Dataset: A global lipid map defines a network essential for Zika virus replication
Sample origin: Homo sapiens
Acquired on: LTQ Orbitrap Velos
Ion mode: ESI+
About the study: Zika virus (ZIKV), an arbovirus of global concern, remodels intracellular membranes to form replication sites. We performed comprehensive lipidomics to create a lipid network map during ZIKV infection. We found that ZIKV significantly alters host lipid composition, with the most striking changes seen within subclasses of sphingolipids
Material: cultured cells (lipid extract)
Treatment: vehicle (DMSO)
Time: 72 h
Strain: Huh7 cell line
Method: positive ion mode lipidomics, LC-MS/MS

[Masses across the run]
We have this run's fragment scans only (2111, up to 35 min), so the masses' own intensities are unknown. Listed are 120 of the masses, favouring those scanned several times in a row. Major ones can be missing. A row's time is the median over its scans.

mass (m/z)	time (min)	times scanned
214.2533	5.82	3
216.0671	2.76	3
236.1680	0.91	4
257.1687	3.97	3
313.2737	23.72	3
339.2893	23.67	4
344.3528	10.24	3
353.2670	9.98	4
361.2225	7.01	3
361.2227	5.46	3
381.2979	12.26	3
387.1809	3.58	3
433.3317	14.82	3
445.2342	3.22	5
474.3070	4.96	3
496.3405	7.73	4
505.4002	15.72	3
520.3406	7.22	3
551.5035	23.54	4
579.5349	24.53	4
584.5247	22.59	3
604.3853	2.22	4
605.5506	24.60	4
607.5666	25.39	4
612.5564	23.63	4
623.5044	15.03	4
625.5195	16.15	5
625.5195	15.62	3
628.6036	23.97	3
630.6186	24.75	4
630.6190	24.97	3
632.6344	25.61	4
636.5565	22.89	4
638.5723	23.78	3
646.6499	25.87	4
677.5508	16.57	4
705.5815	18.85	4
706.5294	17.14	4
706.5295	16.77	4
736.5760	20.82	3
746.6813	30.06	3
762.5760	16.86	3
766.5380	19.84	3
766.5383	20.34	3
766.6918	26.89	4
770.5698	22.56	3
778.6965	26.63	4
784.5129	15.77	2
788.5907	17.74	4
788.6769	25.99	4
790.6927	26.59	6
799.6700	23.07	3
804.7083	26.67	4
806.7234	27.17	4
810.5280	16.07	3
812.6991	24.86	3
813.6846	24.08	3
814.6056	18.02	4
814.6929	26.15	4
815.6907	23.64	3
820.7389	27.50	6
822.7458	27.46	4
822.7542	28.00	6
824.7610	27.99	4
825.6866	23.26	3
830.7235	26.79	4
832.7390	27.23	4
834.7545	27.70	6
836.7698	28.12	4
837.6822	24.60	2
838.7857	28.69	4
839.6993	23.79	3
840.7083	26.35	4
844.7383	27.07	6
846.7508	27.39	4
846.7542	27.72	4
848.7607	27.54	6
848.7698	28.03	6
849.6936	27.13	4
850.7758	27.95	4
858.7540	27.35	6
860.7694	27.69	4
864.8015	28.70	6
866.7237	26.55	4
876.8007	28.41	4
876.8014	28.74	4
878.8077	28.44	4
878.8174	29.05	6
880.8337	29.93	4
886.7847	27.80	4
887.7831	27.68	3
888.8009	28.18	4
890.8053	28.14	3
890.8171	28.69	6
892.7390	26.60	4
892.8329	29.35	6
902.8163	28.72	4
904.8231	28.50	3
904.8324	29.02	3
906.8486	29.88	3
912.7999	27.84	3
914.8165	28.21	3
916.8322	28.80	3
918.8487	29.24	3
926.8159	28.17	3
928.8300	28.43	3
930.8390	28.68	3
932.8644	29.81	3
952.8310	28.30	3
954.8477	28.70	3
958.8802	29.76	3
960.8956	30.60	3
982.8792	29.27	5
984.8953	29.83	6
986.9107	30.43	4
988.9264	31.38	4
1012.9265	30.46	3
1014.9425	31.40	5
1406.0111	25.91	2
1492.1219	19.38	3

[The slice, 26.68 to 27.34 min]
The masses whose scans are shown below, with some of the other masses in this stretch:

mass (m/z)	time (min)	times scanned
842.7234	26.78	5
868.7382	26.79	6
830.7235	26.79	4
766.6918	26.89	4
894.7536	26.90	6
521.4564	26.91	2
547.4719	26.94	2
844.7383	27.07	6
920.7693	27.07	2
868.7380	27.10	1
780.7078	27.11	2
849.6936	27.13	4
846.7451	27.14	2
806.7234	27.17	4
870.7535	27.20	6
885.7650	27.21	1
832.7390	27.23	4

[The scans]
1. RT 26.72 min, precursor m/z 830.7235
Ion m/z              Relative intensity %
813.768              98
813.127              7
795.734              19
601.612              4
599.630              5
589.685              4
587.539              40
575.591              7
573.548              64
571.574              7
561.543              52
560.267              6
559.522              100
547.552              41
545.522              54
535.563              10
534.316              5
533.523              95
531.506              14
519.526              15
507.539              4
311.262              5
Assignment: Tentative composition C52H96NO6+.

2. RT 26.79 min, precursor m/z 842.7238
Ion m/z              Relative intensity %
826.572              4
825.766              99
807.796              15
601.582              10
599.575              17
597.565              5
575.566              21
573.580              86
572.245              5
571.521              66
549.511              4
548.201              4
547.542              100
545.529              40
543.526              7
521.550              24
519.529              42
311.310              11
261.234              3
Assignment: Tentative composition C53H96NO6+.

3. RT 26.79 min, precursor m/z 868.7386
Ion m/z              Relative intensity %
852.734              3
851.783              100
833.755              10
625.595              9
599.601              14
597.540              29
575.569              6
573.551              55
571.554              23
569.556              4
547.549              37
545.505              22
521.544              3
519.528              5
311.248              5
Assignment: Tentative composition C55H98NO6+.

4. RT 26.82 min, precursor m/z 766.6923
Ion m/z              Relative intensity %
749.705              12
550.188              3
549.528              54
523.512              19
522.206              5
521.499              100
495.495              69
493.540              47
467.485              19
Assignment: Tentative composition C47H92NO6+.

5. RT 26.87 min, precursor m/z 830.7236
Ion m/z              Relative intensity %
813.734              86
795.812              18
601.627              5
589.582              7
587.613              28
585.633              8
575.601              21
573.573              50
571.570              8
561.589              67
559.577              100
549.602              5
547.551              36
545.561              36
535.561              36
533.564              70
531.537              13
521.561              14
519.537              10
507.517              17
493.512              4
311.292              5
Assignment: Tentative composition C52H96NO6+.

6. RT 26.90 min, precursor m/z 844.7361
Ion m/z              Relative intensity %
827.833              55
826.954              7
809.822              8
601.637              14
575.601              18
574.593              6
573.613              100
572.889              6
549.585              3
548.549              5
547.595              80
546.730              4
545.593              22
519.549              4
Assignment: The ion is C53H98NO6+. A better scan would help confirm this.

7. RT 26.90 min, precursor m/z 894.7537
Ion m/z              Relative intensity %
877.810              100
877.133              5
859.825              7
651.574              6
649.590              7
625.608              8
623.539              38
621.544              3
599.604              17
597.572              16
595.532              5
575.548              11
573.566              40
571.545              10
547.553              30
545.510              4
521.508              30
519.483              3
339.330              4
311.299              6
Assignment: Tentative composition C57H100NO6+.

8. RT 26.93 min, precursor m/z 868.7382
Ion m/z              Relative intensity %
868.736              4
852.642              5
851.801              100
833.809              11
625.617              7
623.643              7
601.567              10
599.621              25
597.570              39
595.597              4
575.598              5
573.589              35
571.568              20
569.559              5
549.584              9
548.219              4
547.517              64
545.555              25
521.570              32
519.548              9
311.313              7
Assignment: Tentative composition C55H98NO6+.

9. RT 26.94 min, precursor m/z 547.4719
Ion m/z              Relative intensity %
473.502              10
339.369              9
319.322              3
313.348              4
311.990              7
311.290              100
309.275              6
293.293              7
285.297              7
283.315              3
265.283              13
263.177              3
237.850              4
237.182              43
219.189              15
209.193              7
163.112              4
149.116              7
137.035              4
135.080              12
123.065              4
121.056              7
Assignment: Tentative composition C35H63O4+. A better scan would help confirm this. Some main peaks are unassigned, so the spectrum may be mixed.

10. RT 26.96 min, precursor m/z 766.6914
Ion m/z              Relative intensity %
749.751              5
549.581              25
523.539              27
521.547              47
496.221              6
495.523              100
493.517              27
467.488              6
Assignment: Tentative composition C47H92NO6+. A better scan would help confirm this.

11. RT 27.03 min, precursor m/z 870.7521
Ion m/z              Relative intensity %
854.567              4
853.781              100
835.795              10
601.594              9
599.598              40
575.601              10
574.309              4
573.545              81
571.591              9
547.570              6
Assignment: Tentative composition C55H100NO6+. A better scan would help confirm this.
Fragment ions:
m/z 573.545 C35H73O5+
m/z 599.598 C38H79O4+
m/z 601.594 C41H77O2+

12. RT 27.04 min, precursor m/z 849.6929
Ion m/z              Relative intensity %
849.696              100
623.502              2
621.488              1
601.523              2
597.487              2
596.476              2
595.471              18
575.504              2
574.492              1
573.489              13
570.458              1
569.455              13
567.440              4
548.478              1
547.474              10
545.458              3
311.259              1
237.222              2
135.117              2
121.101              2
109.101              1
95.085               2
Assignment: Tentative composition C53H94NaO6+.
Fragment ions:
m/z 95.085 C7H11+
m/z 109.101 C8H13+
m/z 121.101 C9H13+
m/z 135.117 C10H15+
m/z 237.222 C16H29O+
m/z 311.259 C19H35O3+
m/z 547.474 C35H63O4+
m/z 573.489 C37H65O4+
m/z 601.523 C39H69O4+
m/z 621.488 C39H66NaO4+
m/z 849.696 C53H94NaO6+ precursor

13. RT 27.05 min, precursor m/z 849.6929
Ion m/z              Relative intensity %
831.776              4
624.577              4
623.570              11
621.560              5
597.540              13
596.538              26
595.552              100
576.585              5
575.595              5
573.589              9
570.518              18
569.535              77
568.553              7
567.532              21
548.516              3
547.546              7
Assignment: Tentative composition C53H94NaO6+. A better scan would help confirm this.

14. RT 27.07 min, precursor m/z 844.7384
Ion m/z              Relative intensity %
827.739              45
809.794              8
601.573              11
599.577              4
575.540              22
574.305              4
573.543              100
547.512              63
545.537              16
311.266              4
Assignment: The ion is C53H98NO6+. Class: Glycerolipids. A better scan would help confirm this.
Fragment ions:
m/z 547.512 C36H67O3+
m/z 575.540 C38H71O3+
m/z 599.577 C41H75O2+
m/z 827.739 C53H97NO5+•

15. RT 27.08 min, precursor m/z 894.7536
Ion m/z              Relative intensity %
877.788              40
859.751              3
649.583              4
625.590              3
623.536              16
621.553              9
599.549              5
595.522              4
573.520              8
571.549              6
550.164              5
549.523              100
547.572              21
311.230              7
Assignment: Tentative composition C57H100NO6+. A better scan would help confirm this.
Fragment ions:
m/z 549.523 C36H69O3+
m/z 571.549 C39H71O2+

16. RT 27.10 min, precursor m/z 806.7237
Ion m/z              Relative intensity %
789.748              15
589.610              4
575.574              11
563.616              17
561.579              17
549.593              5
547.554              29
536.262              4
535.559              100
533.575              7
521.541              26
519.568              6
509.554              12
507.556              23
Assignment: Tentative composition C50H96NO6+. A better scan would help confirm this.

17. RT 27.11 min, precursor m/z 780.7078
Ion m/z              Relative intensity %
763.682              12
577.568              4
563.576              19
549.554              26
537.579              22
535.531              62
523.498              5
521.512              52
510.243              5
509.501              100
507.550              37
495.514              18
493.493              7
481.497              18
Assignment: The ion is C48H94NO6+. A better scan would help confirm this.

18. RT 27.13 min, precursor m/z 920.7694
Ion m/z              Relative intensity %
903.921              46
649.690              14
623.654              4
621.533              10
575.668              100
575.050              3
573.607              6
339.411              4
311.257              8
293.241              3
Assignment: Tentative composition C59H102NO6+.

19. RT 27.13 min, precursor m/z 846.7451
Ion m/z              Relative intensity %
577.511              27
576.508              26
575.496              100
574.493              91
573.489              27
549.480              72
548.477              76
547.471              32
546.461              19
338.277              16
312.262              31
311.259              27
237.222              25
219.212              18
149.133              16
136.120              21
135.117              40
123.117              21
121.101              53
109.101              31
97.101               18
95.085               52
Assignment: Tentative composition C53H98NO6+. What was isolated is the M+2 isotope of that ion.

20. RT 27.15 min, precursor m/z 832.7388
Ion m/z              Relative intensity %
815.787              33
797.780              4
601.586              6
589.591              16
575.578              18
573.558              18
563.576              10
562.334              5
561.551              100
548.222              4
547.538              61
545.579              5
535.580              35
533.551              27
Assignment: Tentative composition C52H98NO6+. A better scan would help confirm this.
Fragment ions:
m/z 535.580 C37H75O+
m/z 563.576 C38H75O2+
m/z 575.578 C39H75O2+
m/z 589.591 C40H77O2+

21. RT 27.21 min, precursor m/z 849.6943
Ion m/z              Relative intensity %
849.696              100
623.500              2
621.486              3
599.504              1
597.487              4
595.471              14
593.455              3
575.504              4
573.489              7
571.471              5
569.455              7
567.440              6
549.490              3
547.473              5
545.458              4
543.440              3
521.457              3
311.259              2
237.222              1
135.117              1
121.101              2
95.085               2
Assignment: Tentative composition C53H94NaO6+.
Fragment ions:
m/z 95.085 C7H11+
m/z 121.101 C9H13+
m/z 135.117 C10H15+
m/z 237.222 C16H29O+
m/z 311.259 C19H35O3+
m/z 549.490 C35H65O4+
m/z 593.455 C37H62NaO4+
m/z 621.486 C39H66NaO4+
m/z 623.500 C39H68NaO4+
m/z 849.696 C53H94NaO6+ precursor

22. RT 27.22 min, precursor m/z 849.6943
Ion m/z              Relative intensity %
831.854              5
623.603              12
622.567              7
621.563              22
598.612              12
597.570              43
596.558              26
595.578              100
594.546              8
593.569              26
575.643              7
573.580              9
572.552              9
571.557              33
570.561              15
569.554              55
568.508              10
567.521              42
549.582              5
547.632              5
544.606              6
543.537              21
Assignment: Tentative composition C53H94NaO6+.
Fragment ions:
m/z 543.537 C34H71O4+
m/z 569.554 C36H73O4+
m/z 593.569 C42H73O+
m/z 595.578 C40H76NaO+
m/z 621.563 C43H73O2+

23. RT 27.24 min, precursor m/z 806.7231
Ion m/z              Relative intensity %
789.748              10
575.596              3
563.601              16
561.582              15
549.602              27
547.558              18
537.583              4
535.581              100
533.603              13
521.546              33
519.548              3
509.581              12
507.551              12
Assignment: C50H96NO6+; most likely C50H92O6 as [M+NH4]+. No structure assigned. Class: Glycerolipids. A better scan would help confirm this.
Fragment ions:
m/z 507.551 C35H71O+
m/z 533.603 C38H77+
m/z 535.581 C37H75O+

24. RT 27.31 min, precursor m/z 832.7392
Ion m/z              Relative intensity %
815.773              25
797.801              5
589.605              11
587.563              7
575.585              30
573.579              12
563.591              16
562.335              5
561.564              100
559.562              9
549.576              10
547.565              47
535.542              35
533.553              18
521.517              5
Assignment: Tentative composition C52H98NO6+.

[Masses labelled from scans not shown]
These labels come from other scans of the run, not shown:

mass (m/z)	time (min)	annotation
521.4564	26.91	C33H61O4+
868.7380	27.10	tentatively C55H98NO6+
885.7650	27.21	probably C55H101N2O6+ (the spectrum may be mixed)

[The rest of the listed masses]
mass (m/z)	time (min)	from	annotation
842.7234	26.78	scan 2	tentatively C53H96NO6+
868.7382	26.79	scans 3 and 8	tentatively C55H98NO6+
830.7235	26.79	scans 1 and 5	tentatively C52H96NO6+
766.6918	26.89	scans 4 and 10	tentatively C47H92NO6+
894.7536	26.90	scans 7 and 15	tentatively C57H100NO6+
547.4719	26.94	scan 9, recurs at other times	tentatively C35H63O4+ (the spectrum may be mixed) (perhaps background, or a peak's tail)
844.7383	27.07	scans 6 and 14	probably C53H98NO6+
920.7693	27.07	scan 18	tentatively C59H102NO6+
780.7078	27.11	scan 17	probably C48H94NO6+
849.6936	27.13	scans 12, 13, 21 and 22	tentatively C53H94NaO6+
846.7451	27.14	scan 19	perhaps an isotope peak of C53H98NO6+
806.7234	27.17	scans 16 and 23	probably C50H92O6 [M+NH4]+
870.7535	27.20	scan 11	tentatively C55H100NO6+
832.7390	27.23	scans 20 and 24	tentatively C52H98NO6+